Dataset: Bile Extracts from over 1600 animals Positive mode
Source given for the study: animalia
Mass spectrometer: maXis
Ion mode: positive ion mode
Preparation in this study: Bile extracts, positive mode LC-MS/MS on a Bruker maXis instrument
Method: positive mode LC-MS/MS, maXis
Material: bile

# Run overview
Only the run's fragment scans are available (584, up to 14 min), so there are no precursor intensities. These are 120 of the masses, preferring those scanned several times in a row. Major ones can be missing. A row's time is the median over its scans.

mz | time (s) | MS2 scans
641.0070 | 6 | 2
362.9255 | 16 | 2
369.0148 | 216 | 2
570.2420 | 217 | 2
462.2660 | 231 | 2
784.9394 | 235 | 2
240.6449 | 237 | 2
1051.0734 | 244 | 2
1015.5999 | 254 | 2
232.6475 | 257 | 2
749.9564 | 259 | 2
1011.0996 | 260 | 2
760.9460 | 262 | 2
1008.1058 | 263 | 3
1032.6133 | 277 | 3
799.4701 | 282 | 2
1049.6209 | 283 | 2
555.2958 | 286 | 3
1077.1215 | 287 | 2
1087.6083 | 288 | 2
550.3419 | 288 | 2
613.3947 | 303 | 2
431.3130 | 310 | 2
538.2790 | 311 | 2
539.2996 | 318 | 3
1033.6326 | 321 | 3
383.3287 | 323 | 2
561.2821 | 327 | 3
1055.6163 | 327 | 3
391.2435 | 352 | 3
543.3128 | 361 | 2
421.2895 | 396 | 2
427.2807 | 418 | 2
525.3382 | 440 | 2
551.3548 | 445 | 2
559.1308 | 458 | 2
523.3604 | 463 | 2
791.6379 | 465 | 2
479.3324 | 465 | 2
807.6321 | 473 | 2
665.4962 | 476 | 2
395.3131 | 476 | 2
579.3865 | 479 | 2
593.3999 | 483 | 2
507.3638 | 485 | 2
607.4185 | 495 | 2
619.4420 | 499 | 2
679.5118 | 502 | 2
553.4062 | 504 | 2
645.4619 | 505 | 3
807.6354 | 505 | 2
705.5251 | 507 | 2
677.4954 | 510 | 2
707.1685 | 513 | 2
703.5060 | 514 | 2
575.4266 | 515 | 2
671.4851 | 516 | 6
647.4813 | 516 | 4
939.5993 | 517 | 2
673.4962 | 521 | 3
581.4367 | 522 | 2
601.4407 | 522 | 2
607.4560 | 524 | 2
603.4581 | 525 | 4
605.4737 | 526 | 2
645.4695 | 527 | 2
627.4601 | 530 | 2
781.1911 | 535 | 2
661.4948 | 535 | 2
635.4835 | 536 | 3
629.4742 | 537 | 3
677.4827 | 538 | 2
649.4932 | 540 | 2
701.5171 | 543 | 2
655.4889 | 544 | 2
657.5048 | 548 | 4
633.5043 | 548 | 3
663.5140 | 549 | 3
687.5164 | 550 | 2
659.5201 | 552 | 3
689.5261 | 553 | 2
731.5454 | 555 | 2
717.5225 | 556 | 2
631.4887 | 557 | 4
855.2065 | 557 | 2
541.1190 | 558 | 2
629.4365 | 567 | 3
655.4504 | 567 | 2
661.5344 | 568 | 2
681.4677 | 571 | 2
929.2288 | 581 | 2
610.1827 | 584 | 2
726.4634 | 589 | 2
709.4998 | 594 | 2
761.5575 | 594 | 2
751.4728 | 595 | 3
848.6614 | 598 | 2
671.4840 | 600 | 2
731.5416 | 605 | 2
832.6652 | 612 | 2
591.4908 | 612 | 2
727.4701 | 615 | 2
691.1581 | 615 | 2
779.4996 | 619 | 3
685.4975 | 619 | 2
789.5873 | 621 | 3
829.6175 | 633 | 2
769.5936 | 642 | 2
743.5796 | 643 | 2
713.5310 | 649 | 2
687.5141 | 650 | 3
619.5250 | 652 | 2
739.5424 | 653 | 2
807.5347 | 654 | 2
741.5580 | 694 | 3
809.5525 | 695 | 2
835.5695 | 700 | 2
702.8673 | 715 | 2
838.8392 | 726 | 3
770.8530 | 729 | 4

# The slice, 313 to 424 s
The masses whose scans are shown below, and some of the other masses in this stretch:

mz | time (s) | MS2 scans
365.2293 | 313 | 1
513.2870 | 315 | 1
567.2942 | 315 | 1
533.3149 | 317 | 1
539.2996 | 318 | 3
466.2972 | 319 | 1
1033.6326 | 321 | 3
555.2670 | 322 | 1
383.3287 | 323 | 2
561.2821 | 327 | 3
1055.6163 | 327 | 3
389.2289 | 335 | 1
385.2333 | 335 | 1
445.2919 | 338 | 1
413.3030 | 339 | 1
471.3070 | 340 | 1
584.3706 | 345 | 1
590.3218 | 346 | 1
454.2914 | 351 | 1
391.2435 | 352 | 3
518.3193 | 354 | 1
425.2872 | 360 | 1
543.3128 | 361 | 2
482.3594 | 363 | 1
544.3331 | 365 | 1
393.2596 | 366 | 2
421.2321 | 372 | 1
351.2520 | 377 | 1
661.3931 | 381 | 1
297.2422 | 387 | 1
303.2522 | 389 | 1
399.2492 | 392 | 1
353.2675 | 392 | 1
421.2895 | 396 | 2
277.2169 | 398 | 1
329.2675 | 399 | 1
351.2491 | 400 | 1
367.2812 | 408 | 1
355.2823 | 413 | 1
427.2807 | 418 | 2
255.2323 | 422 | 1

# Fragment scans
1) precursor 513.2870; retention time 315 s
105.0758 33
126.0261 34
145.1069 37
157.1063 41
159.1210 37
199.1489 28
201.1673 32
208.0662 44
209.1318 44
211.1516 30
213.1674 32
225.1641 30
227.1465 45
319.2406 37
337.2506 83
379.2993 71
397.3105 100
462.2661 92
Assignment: Composition C27H45O7S+; not identified further. A better scan would help confirm this. (p = 0.95).
Peaks:
- 159.1210 = C9H19S+
- 199.1489 = C15H19+
- 201.1673 = C12H25S+
- 209.1318 = C16H17+
- 211.1516 = C13H23S+
- 213.1674 = C13H25S+
- 225.1641 = C17H21+
- 227.1465 = C13H23OS+
- 319.2406 = C24H31+
- 337.2506 = C24H33O+
- 379.2993 = C24H43OS+ loss of C3H2O6
- 397.3105 = C24H45O2S+ loss of C3O5

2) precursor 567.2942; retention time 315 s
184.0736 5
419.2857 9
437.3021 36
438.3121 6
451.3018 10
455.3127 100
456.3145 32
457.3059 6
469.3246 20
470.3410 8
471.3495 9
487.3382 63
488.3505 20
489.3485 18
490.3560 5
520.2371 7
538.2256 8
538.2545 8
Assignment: Ion formula probably C28H48NaO8S+. A better scan would help confirm this. (p = 0.86).
Peaks:
- 419.2857 = C22H43O5S+ loss of C6H5NaO3
- 469.3246 = C28H46NaO4+ loss of H2O4S
- 487.3382 = C28H48NaO5+ loss of SO3

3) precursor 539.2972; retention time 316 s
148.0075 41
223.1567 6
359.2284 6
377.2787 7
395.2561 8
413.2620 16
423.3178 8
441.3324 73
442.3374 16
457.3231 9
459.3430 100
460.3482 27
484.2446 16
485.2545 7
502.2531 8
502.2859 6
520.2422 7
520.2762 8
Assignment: C27H48NaO7S+; most likely C27H48O7S as [M+Na]+. No structure assigned. (p = 0.90).
Peaks:
- 441.3324 = C27H46NaO3+ loss of H2O4S
- 459.3430 = C27H48NaO4+ loss of SO3

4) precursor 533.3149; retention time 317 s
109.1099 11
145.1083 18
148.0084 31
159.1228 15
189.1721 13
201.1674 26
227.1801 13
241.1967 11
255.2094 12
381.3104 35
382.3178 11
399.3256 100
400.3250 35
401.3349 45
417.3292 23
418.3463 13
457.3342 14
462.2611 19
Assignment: [M+H]+ of C27H48O8S; a weak lead is CC(CCCC(C)(O)COS(=O)(=O)O)C1CCC2C3C(O)CC4CC(O)CCC4(C)C3CC(O)C12C or something close to it. Some main peaks are unassigned, so the spectrum may be mixed.

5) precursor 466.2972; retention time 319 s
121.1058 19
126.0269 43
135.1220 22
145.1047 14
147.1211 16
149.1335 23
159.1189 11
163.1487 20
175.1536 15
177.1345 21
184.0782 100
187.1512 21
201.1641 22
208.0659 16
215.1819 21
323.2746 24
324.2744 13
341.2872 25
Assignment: Taurolithocholic acid, CC(CCC(=O)NCCS(=O)(=O)O)C1CCC2C3CCC4CC(O)CCC4(C)C3CCC12C or a close isomer (C26H45NO5S, [M+H-H2O]+). (p = 0.95).
Peaks:
- 145.1047 = C8H17S+
- 147.1211 = C8H19S+
- 149.1335 = C11H17+
- 159.1189 = C9H19S+
- 163.1487 = C12H19+
- 184.0782 = C9H14NOS+
- 187.1512 = C11H23S+
- 201.1641 = C15H21+
- 215.1819 = C13H27S+
- 324.2744 = C20H38NS+ loss of C6H6O4
- 341.2872 = C21H41OS+ loss of C5H3NO3
Structure candidates for C26H45NO5S [M+H-H2O]+, most likely first:
- 21% Taurolithocholic acid, CC(CCC(=O)NCCS(=O)(=O)O)C1CCC2C3CCC4CC(O)CCC4(C)C3CCC12C
- 79% not listed

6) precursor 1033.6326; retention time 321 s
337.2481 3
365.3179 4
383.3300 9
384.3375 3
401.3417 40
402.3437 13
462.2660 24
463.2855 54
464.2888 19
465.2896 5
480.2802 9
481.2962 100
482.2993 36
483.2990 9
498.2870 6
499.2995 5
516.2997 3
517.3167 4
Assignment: Ion formula probably C54H97O14S2+. (p = 0.83) Class: Steroids and steroid derivatives.

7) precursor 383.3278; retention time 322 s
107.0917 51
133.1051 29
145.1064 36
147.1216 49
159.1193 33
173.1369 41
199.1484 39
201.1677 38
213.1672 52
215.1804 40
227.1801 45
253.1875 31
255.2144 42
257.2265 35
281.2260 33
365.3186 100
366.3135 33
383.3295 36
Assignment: Composition C27H43O+; not identified further. Some main peaks are unassigned, so the spectrum may be mixed.

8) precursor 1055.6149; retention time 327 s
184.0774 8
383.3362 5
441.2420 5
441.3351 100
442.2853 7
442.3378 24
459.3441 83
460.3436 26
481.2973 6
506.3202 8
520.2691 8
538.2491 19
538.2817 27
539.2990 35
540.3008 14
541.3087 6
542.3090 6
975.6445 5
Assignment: C54H96NaO14S2+; most likely C27H48O7S as [2M+Na]+. No structure assigned. This ion alone may not settle the call. (p = 0.87).
Peaks:
- 383.3362 = C24H47OS+

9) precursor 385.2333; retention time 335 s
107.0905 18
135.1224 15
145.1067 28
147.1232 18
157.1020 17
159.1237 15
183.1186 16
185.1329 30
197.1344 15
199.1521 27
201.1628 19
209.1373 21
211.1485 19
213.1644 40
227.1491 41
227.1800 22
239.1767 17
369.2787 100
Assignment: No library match. No confident formula. Neutral losses: C6H10O4 to 239.1767. Fragments with one fitting formula: 147.1232 C5H15N4O+, 145.1067 C5H13N4O+.

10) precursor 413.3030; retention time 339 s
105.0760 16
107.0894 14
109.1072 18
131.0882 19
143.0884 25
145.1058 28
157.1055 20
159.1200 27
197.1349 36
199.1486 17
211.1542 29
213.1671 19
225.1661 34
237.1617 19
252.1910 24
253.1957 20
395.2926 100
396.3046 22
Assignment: Composition C27H41O3+; not identified further. A better scan would help confirm this. Some main peaks are unassigned, so the spectrum may be mixed.

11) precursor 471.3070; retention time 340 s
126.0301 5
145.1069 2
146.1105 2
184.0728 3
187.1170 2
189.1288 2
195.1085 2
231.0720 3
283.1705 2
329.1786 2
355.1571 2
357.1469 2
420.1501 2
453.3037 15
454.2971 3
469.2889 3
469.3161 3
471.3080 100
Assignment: Ion formula probably C27H44NaO5+. A better scan would help confirm this.

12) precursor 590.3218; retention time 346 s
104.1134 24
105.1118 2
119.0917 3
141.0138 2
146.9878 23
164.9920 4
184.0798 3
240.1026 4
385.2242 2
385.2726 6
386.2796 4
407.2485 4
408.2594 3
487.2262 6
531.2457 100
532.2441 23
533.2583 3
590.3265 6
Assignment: A weak lead: LPC 22:6, C30H50NO7P, [M+Na]+. (p = 0.59).
Peaks:
- 531.2457 = C27H41NaO7P+ loss of C3H9N
- 532.2441 = C26H40NNaO7P+ loss of C4H10
- 590.3265 = precursor

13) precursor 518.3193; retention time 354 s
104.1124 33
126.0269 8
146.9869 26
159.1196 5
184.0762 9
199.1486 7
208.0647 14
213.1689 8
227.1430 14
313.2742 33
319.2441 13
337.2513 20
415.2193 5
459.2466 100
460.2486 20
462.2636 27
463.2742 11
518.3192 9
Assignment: Probably LPC 16:0, C24H50NO7P, as [M+Na]+. A better scan would help confirm this. (p = 0.83).
Peaks:
- 184.0762 = C12H10NO+
- 199.1486 = C15H19+
- 227.1430 = C16H19O+
- 313.2742 = C19H37O3+
- 415.2193 = C19H37NaO6P+ loss of C5H13NO
- 459.2466 = C21H41NaO7P+ loss of C3H9N
- 518.3192 = precursor

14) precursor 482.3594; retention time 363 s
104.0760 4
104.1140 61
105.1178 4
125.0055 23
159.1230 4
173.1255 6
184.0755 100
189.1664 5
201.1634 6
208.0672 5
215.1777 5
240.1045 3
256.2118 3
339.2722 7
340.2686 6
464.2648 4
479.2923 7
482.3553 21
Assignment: Composition C24H53NO6P+; not identified further. A better scan would help confirm this.

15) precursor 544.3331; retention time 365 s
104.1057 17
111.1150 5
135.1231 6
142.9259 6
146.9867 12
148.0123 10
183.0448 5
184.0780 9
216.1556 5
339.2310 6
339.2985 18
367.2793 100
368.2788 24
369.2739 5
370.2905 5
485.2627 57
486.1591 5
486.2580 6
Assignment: C26H52NNaO7P+; most likely C26H52NO7P as [M+Na]+. No structure assigned. A better scan would help confirm this. (p = 0.91).
Peaks:
- 104.1057 = C5H14NO+
- 148.0123 = C2H8NNaO3P+
- 183.0448 = C12H7O2+
- 367.2793 = C20H40NaO4+ loss of C6H12NO3P
- 370.2905 = C19H41NNaO4+ loss of C7H11O3P
- 485.2627 = C23H43NaO7P+ loss of C3H9N
- 486.2580 = C22H42NNaO7P+ loss of C4H10

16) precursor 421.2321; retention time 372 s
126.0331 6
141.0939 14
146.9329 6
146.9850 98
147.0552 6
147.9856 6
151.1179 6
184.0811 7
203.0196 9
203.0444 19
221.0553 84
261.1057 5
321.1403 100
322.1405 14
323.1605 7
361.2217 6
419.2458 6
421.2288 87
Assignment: C18H39NaO7P+; most likely C18H39O7P as [M+Na]+. No structure assigned. (p = 0.96).
Peaks:
- 146.9850 = C4H4O4P+
- 203.0444 = C6H13NaO4P+
- 321.1403 = C12H27NaO6P+ loss of C6H12O
- 421.2288 = precursor
Structure candidates for C18H39O7P [M+Na]+, most likely first:
- 17% Tri(butoxyethyl)phosphate, CCCCOCCOP(=O)(OCCOCCCC)OCCOCCCC
- 83% not listed

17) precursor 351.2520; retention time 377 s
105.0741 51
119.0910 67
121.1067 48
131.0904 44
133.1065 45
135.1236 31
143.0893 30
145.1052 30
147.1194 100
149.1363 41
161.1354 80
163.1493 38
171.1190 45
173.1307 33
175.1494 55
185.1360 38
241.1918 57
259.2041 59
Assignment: Ion formula probably C21H35O4+. Some main peaks are unassigned, so the spectrum may be mixed.

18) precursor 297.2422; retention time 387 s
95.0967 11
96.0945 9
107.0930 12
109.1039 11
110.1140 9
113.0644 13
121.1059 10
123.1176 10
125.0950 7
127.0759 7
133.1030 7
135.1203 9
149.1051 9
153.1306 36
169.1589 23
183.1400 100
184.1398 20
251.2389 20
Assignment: Ion formula probably C18H33O3+. Some main peaks are unassigned, so the spectrum may be mixed.

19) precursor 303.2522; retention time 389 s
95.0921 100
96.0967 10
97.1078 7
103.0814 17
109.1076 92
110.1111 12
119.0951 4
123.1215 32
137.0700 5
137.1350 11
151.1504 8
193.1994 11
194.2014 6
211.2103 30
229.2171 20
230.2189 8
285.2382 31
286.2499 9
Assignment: Ion formula probably C17H35O4+. Some main peaks are unassigned, so the spectrum may be mixed.

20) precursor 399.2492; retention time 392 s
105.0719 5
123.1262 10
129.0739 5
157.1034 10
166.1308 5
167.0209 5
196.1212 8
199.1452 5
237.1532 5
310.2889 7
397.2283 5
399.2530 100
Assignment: Ion formula probably C23H36NaO4+. This ion alone may not settle the call.

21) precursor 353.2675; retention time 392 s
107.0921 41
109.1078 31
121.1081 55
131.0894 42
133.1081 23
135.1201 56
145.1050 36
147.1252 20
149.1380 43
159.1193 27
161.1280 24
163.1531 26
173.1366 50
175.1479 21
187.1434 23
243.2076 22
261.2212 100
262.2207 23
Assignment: Ion formula probably C21H37O4+. Some main peaks are unassigned, so the spectrum may be mixed.

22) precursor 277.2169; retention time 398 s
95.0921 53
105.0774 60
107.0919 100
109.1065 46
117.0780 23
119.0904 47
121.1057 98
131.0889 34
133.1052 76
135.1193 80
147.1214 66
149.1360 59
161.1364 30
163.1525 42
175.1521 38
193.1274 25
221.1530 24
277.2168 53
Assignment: Ion formula probably C18H29O2+. Some main peaks are unassigned, so the spectrum may be mixed.

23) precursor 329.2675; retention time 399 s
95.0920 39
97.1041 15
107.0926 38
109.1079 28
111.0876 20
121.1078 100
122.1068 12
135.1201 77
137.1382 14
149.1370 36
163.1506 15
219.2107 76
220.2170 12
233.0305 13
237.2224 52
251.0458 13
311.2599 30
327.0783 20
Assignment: Ion formula probably C19H37O4+. Some main peaks are unassigned, so the spectrum may be mixed.

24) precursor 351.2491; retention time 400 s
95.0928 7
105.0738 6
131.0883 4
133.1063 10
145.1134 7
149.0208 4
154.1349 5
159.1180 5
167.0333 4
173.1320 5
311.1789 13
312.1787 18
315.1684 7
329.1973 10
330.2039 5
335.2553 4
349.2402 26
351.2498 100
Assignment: Ion formula probably C19H36NaO4+. This ion alone may not settle the call.

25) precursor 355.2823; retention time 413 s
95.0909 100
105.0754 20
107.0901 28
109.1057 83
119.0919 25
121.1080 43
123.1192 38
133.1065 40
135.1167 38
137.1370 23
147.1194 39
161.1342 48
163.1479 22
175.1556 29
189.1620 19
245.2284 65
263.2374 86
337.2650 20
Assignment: Composition C21H39O4+; not identified further. Some main peaks are unassigned, so the spectrum may be mixed.

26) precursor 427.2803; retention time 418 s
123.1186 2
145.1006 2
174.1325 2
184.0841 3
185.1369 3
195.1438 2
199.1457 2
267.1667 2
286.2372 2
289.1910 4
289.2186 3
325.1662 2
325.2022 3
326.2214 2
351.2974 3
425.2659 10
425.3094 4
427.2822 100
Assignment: Composition C25H40NaO4+; not identified further. This ion alone may not settle the call.

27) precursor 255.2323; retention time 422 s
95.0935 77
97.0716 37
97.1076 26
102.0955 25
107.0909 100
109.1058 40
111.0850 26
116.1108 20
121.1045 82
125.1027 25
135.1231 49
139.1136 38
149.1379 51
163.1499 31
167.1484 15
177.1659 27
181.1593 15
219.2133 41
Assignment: Composition C16H31O2+; not identified further. A better scan would help confirm this. Some main peaks are unassigned, so the spectrum may be mixed.

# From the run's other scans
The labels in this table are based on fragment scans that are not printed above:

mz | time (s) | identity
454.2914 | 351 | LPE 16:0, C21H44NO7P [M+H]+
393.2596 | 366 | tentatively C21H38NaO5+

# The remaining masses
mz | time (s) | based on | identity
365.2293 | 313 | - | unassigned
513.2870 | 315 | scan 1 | probably C27H45O7S+
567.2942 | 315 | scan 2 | tentatively C28H48NaO8S+
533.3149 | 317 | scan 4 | tentatively CC(CCCC(C)(O)COS(=O)(=O)O)C1CCC2C3C(O)CC4CC(O)CCC4(C)C3CC(O)C12C or an isomer, C27H48O8S [M+H]+ (the spectrum may be mixed)
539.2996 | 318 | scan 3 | probably C27H48O7S [M+Na]+
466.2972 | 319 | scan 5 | Taurolithocholic acid or an isomer, C26H45NO5S [M+H-H2O]+
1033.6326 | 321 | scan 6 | tentatively C54H97O14S2+
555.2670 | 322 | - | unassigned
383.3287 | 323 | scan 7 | probably C27H43O+ (the spectrum may be mixed)
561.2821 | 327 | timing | probably [M+2Na-H]+ of the molecule that gives 1055.6163 (C27H48O7S)
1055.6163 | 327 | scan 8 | probably C27H48O7S [2M+Na]+
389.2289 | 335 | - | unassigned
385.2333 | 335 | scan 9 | unassigned
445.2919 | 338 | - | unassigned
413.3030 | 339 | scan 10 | probably C27H41O3+ (the spectrum may be mixed)
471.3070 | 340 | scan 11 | tentatively C27H44NaO5+
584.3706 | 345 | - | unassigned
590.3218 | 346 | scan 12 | tentatively LPC 22:6, C30H50NO7P [M+Na]+
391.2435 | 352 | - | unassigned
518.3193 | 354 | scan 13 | likely LPC 16:0, C24H50NO7P [M+Na]+
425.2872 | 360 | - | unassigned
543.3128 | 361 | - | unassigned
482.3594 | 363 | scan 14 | probably C24H53NO6P+
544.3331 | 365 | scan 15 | probably C26H52NO7P [M+Na]+
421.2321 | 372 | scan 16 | probably C18H39O7P [M+Na]+
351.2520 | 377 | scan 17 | tentatively C21H35O4+ (the spectrum may be mixed)
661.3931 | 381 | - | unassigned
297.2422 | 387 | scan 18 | tentatively C18H33O3+ (the spectrum may be mixed)
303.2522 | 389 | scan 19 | tentatively C17H35O4+ (the spectrum may be mixed)
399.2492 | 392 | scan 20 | tentatively C23H36NaO4+
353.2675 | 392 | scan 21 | tentatively C21H37O4+ (the spectrum may be mixed)
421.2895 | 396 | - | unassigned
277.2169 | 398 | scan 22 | tentatively C18H29O2+ (the spectrum may be mixed)
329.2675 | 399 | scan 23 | tentatively C19H37O4+ (the spectrum may be mixed)
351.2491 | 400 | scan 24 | tentatively C19H36NaO4+
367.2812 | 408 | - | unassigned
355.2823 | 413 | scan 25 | probably C21H39O4+ (the spectrum may be mixed)
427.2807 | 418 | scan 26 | probably C25H40NaO4+
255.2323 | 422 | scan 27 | probably C16H31O2+ (the spectrum may be mixed)

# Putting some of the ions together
- At 327 s, 2 masses probably come from one molecule, C27H48O7S: 1055.6163 [2M+Na]+ and 561.2821 [M+2Na-H]+.